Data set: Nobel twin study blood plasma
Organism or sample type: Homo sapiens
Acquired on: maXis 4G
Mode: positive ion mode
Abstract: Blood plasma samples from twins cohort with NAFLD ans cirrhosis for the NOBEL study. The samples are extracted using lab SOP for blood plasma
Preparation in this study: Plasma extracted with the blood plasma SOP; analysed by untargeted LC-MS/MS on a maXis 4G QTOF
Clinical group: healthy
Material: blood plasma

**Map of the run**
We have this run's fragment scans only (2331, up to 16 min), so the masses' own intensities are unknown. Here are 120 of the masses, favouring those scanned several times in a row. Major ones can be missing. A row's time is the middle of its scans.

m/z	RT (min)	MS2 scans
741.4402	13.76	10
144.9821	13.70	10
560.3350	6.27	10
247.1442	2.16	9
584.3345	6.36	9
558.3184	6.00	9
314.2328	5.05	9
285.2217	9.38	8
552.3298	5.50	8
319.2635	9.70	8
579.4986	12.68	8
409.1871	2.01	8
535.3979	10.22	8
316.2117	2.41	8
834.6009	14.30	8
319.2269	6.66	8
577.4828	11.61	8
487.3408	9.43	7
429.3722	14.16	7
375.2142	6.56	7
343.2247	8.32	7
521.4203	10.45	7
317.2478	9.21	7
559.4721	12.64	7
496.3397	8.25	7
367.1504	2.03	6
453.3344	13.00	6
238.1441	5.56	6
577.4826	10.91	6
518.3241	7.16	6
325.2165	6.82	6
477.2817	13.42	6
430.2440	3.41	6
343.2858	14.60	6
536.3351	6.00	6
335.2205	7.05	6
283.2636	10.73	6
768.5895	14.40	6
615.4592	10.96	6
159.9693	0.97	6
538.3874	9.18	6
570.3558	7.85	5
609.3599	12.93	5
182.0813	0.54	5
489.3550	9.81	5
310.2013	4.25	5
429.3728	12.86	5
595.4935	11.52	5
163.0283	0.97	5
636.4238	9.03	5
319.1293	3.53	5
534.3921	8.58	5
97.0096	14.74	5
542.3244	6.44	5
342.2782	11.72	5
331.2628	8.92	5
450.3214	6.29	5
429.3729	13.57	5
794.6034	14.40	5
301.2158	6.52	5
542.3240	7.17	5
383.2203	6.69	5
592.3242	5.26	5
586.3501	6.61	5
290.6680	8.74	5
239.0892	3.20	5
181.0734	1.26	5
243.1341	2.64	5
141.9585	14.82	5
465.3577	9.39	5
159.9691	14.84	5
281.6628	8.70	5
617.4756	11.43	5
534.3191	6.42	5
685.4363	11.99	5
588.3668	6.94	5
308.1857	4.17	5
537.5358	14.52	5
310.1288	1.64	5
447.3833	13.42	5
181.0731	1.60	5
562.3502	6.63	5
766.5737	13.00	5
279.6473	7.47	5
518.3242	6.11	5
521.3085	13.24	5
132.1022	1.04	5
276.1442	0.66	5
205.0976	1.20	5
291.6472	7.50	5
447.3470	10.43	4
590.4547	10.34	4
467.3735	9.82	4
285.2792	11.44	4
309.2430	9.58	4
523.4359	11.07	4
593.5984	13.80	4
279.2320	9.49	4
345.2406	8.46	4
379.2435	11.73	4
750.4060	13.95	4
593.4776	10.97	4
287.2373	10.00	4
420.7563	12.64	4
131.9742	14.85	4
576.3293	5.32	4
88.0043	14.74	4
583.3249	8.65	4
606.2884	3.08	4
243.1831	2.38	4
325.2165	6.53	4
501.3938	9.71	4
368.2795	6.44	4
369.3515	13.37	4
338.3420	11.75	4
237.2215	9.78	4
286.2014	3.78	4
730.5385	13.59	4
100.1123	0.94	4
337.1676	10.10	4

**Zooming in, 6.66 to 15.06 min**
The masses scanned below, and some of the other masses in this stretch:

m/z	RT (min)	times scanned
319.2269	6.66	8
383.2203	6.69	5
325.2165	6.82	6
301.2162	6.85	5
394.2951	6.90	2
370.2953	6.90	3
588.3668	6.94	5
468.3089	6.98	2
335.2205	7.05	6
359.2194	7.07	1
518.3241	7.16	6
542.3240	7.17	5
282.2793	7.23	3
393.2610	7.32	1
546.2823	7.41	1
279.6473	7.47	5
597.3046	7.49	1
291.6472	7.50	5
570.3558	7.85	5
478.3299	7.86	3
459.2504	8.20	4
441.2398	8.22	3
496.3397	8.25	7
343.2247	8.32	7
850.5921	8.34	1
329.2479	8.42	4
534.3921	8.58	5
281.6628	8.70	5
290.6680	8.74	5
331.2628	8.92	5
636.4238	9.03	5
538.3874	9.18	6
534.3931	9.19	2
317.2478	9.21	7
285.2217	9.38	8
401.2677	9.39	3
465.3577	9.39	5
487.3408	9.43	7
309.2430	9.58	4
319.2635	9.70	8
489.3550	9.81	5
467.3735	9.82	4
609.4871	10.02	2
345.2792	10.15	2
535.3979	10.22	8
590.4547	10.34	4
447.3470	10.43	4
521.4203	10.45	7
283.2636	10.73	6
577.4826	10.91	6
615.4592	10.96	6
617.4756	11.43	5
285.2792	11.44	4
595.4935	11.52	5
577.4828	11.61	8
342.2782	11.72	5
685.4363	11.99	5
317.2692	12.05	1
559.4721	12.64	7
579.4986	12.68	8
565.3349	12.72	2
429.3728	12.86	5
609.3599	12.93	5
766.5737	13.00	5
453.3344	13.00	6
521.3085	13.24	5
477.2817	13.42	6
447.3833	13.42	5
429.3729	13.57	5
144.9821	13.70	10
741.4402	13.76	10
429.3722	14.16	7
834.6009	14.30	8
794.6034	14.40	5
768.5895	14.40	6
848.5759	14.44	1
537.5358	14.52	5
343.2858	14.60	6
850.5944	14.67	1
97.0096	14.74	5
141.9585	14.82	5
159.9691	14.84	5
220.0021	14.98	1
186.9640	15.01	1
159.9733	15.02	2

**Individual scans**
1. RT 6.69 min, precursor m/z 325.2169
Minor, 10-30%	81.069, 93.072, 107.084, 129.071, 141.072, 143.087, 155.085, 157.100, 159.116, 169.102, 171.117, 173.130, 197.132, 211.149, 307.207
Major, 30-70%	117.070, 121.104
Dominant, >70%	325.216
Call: The ion is C22H29O2+.

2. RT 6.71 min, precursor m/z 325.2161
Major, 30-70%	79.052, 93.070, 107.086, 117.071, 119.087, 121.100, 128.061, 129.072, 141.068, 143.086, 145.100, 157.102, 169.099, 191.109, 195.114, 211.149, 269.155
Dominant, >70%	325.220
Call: Fragments with one fitting formula: 143.086 C11H11+, 93.070 C7H9+.

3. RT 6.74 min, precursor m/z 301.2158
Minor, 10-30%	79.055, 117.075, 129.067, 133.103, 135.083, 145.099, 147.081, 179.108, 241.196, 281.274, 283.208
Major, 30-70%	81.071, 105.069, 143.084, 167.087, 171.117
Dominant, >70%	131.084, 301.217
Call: The ion is C20H29O2+.

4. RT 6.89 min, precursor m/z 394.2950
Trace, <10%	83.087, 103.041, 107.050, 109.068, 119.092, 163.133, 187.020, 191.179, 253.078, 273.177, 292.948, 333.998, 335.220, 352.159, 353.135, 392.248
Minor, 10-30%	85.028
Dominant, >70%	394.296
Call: acylcarnitine; CAR 16:3; C23H39NO4; [M+H]+.
Assigned peaks:
  394.296: C23H40NO4+ precursor
  191.179: C14H23+
  163.133: C8H19O3+
  103.041: C7H5N+•
  85.028: C4H5O2+

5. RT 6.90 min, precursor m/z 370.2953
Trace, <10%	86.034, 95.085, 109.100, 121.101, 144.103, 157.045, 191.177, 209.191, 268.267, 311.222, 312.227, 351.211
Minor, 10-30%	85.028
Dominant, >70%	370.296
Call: [M+H]+ of CAR 14:1, C21H39NO4 (rule-based lipid annotation).
Assigned peaks:
  370.296: C21H40NO4+ precursor
  311.222: C18H31O4+
  209.191: C14H25O+
  144.103: C7H14NO2+
  121.101: C9H13+
  85.028: C4H5O2+

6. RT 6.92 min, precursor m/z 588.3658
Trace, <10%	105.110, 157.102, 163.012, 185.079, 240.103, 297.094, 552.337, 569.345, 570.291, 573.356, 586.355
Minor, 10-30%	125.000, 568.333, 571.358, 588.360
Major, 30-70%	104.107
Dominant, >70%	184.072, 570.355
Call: Ion C30H55NO8P+, likely [M+H]+ of C30H54NO8P; structure open. Class: Glycerophospholipids.
Assigned peaks:
  570.355: C30H53NO7P+
  125.000: C2H6O4P+
  104.107: C5H14NO+

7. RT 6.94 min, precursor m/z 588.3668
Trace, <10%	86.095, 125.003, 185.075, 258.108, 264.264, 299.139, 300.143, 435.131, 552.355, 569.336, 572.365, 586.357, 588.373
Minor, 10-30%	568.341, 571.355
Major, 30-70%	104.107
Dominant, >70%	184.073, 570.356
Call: Ion C30H55NO8P+, likely [M+H]+ of C30H54NO8P; structure open.
Assigned peaks:
  588.373: C30H55NO8P+ precursor
  570.356: C30H53NO7P+
  104.107: C5H14NO+

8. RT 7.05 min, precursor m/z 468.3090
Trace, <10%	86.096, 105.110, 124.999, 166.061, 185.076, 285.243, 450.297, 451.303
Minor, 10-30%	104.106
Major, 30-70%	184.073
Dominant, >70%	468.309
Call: [M+H]+ of LPC 14:0, C22H46NO7P (rule-based lipid annotation). The spectrum gives chain length, not branching or attachment site.
Assigned peaks:
  468.309: C22H47NO7P+ precursor
  450.297: C22H45NO6P+
  124.999: C2H6O4P+
  104.106: C5H14NO+
  86.096: C5H12N+

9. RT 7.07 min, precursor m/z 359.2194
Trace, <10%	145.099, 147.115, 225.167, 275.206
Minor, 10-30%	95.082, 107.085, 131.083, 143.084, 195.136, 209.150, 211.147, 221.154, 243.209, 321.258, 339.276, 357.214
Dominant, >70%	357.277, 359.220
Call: Ion formula probably C20H32NaO4+.

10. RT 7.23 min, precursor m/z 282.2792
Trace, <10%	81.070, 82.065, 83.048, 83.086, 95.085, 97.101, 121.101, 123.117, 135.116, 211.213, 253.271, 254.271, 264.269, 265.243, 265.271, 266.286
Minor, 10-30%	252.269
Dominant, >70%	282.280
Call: The ion is C18H36NO+. Possibly formed in the source.
Assigned peaks:
  282.280: C18H36NO+ precursor
  264.269: C18H34N+
  252.269: C17H34N+
  123.117: C9H15+
  121.101: C9H13+
  97.101: C7H13+
  95.085: C7H11+
  83.086: C6H11+
  82.065: C5H8N+
  81.070: C6H9+

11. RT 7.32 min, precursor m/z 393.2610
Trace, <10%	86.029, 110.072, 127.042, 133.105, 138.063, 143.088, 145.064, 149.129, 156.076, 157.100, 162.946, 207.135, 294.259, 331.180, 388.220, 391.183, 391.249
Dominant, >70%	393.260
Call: Fragments with one fitting formula: 149.129 C6H17N2O2+, 145.064 C10H9O+, 110.072 C5H8N3+. Commonly read as 110.072 (histidine immonium), though other structures fit.

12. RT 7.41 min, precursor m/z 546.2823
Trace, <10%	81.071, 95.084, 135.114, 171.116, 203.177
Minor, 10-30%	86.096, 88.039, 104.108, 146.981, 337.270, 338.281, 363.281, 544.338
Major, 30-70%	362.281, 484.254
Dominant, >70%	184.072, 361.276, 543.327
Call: Ion formula probably C26H45NO9P+.

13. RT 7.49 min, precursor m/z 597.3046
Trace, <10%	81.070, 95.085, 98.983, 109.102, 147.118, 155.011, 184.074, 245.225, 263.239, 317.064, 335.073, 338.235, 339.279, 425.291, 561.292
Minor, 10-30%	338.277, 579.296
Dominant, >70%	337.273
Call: Lipid LPI 18:2 (C27H49O12P, [M+H]+); chains and positions are not fixed.
Assigned peaks:
  337.273: C21H37O3+
  335.073: C9H20O11P+
  155.011: C3H8O5P+

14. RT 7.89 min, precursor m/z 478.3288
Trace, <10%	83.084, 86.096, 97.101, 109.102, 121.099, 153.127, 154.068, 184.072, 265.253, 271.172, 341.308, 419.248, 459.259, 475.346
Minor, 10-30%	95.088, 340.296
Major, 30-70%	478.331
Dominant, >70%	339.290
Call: Ion formula probably C24H49NO6P+. A better scan would help confirm this.

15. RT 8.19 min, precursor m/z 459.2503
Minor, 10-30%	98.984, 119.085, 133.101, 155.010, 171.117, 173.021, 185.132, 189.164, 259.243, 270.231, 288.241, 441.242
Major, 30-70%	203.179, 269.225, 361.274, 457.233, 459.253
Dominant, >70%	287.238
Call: A weak lead: LPA 20:4, C23H39O7P, [M+H]+.
Assigned peaks:
  459.253: C23H40O7P+ precursor
  361.274: C23H37O3+
  287.238: C20H31O+
  259.243: C19H31+
  203.179: C15H23+
  189.164: C14H21+
  185.132: C14H17+
  173.021: C3H10O6P+
  171.117: C13H15+
  155.010: C3H8O5P+
  133.101: C10H13+
  119.085: C9H11+
  98.984: H4O4P+

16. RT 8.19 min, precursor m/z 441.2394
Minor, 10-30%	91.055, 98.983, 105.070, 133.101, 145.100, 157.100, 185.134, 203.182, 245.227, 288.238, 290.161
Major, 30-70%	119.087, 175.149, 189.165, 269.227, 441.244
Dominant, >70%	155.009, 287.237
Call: Comes out with scan 15, and the two masses fit one molecule, C23H39O7P, as [M+H]+ there and [M+H-H2O]+ here. Without that clue: Fragments with one fitting formula: 133.101 C10H13+, 105.070 C8H9+.

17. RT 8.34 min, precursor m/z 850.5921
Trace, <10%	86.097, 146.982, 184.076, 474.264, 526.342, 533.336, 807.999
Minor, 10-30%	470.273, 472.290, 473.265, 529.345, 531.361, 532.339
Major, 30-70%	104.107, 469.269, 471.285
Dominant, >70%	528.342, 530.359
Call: A weak lead: PC 38:3;O, C46H86NO9P, [M+Na]+. Another ion of the same compound would help confirm this.
Assigned peaks:
  533.336: C29H51NaO5P+
  528.342: C26H52NNaO6P+
  471.285: C23H45NaO6P+
  469.269: C23H43NaO6P+
  146.982: C2H5NaO4P+
  104.107: C5H14NO+
  86.097: C5H12N+

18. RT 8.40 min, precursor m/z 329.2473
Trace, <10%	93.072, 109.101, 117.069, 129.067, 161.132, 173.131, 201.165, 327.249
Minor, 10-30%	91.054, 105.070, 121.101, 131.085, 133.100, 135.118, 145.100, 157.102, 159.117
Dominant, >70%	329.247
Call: The ion is C22H33O2+.

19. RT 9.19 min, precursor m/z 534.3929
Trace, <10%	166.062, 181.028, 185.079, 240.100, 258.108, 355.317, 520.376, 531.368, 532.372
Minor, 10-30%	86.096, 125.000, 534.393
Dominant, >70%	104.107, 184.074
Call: Ion C28H57NO6P+, likely [M+H]+ of C28H56NO6P; structure open. Class: Glycerophospholipids.
Assigned peaks:
  534.393: C28H57NO6P+ precursor
  520.376: C27H55NO6P+
  166.062: C5H13NO3P+
  125.000: C2H6O4P+
  104.107: C5H14NO+
  86.096: C5H12N+

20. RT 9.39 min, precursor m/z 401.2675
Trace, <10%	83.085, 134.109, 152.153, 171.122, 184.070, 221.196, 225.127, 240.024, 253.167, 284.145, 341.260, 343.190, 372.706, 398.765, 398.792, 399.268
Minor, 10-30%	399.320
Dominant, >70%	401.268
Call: Fragments with one fitting formula: 83.085 C6H11+.

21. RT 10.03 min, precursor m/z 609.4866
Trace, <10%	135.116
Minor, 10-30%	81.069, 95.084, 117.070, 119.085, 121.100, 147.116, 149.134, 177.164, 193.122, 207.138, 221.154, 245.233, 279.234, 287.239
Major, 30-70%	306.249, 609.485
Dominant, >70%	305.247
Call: The ion is C40H65O4+. A better scan would help confirm this.
Assigned peaks:
  609.485: C40H65O4+ precursor
  305.247: C20H33O2+
  221.154: C14H21O2+
  207.138: C13H19O2+
  193.122: C12H17O2+
  177.164: C13H21+
  147.116: C11H15+
  135.116: C10H15+
  121.100: C9H13+
  119.085: C9H11+
  117.070: C9H9+
  81.069: C6H9+

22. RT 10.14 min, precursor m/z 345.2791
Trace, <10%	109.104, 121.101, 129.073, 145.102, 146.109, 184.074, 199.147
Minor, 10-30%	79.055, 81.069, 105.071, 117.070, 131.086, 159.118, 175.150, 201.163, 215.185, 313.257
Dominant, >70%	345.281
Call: Fragments with one fitting formula: 131.086 C10H11+, 121.101 C9H13+, 117.070 C9H9+, 81.069 C6H9+.

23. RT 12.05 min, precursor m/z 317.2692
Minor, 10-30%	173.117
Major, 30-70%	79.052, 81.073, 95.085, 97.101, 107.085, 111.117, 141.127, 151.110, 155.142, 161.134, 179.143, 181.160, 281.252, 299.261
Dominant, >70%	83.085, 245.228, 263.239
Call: The ion is C18H37O4+.

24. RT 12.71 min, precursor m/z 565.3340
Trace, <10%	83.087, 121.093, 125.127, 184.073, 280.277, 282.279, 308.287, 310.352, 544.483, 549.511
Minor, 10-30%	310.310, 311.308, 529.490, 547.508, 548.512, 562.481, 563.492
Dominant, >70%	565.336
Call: No confident match or formula.

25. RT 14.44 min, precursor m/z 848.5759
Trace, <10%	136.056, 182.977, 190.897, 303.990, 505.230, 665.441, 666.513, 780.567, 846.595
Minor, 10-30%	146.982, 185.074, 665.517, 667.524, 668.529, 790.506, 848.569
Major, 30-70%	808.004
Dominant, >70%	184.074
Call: Ion formula probably C46H84NNaO9P+. Another ion of the same compound would help confirm this.

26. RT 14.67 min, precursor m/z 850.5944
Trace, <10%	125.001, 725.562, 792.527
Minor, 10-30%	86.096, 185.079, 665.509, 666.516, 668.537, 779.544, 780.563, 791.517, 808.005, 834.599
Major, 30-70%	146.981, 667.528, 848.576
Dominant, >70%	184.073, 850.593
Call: Ion formula probably C46H86NNaO9P+.
Assigned peaks:
  850.593: C46H86NNaO9P+ precursor
  791.517: C43H77NaO9P+
  725.562: C44H79NaO4P+
  146.981: C2H5NaO4P+
  86.096: C5H12N+

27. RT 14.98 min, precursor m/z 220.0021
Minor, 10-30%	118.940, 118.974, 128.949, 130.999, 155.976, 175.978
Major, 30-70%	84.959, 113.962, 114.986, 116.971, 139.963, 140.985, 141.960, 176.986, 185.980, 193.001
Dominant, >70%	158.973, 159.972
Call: Likely inorganic or metal-containing ion.

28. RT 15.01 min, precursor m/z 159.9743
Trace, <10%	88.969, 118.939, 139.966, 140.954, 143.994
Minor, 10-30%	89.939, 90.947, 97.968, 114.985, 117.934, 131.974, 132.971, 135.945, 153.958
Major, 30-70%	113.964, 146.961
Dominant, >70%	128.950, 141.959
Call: Likely inorganic or metal-containing ion.

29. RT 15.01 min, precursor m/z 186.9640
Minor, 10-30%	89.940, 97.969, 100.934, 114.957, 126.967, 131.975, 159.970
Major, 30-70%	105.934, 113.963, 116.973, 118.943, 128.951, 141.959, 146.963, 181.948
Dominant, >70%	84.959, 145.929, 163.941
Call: Likely inorganic or metal-containing ion.

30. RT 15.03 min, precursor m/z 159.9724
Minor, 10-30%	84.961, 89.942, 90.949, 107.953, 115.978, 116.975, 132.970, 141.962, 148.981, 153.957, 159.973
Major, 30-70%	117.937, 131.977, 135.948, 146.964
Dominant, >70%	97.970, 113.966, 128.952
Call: Likely inorganic or metal-containing ion.

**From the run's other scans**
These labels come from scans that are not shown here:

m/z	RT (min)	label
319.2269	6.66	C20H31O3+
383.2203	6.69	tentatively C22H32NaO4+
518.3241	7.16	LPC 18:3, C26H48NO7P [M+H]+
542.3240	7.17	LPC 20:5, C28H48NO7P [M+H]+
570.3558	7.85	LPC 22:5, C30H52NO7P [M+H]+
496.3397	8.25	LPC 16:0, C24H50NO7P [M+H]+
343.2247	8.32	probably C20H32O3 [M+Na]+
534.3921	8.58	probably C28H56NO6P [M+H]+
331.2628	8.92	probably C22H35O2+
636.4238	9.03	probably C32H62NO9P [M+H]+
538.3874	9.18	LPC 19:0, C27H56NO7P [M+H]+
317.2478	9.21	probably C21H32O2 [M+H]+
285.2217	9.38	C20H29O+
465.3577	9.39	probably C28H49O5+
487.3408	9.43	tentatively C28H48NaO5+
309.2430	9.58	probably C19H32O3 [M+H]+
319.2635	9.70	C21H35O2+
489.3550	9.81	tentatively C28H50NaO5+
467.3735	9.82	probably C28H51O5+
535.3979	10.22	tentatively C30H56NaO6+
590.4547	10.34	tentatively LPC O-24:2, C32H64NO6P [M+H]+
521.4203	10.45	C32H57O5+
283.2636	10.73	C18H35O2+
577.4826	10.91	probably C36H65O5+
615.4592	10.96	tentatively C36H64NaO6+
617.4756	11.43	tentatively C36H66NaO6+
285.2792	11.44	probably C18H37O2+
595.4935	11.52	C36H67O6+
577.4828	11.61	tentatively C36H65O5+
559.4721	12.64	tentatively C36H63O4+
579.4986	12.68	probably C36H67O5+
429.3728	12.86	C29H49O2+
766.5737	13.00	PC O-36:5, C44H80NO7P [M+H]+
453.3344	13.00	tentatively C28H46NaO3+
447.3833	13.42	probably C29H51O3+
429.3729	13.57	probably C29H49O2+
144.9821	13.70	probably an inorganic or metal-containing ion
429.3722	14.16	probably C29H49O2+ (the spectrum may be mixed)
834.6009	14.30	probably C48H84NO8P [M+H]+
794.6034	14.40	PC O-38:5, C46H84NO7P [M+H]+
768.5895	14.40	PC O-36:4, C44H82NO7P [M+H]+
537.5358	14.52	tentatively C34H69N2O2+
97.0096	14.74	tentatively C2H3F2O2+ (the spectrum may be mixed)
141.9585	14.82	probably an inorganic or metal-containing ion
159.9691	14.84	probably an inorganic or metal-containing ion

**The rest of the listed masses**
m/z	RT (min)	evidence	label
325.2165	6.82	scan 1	probably C22H29O2+
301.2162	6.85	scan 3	probably C20H29O2+
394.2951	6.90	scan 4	CAR 16:3, C23H39NO4 [M+H]+
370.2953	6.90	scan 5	CAR 14:1, C21H39NO4 [M+H]+
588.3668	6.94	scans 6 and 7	probably C30H54NO8P [M+H]+
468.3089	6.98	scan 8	LPC 14:0, C22H46NO7P [M+H]+
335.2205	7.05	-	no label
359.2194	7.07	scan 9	tentatively C20H32NaO4+
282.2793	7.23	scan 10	C18H36NO+
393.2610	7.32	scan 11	no label
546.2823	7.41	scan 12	tentatively C26H45NO9P+
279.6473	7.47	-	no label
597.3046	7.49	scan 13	LPI 18:2, C27H49O12P [M+H]+
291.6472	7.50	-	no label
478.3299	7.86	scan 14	tentatively C24H49NO6P+
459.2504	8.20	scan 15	tentatively LPA 20:4, C23H39O7P [M+H]+
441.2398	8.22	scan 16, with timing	probably [M+H-H2O]+ of the molecule that gives 459.2504 (tentatively LPA 20:4)
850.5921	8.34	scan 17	tentatively PC 38:3;O, C46H86NO9P [M+Na]+
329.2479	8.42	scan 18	probably C22H33O2+
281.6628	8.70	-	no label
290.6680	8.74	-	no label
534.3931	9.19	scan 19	probably C28H56NO6P [M+H]+
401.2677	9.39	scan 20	no label
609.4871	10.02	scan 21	probably C40H65O4+
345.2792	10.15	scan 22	no label
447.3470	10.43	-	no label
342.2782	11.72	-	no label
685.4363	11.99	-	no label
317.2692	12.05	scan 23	probably C18H37O4+
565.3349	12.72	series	probably an ethoxylated polymer, in a series with steps of C2H4O
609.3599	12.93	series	probably an ethoxylated polymer, in a series with steps of C2H4O
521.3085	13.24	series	probably an ethoxylated polymer, in a series with steps of C2H4O
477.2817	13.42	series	probably an ethoxylated polymer, in a series with steps of C2H4O
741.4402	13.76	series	probably an ethoxylated polymer, in a series with steps of C2H4O
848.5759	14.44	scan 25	tentatively C46H84NNaO9P+
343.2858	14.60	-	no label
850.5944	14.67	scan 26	tentatively C46H86NNaO9P+
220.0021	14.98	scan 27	probably an inorganic or metal-containing ion
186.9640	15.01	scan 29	probably an inorganic or metal-containing ion
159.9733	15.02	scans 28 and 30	probably an inorganic or metal-containing ion

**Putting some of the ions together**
- At 8.20 min, 2 masses probably come from one molecule, tentatively LPA 20:4 (C23H39O7P): 459.2504 [M+H]+ and 441.2398 [M+H-H2O]+.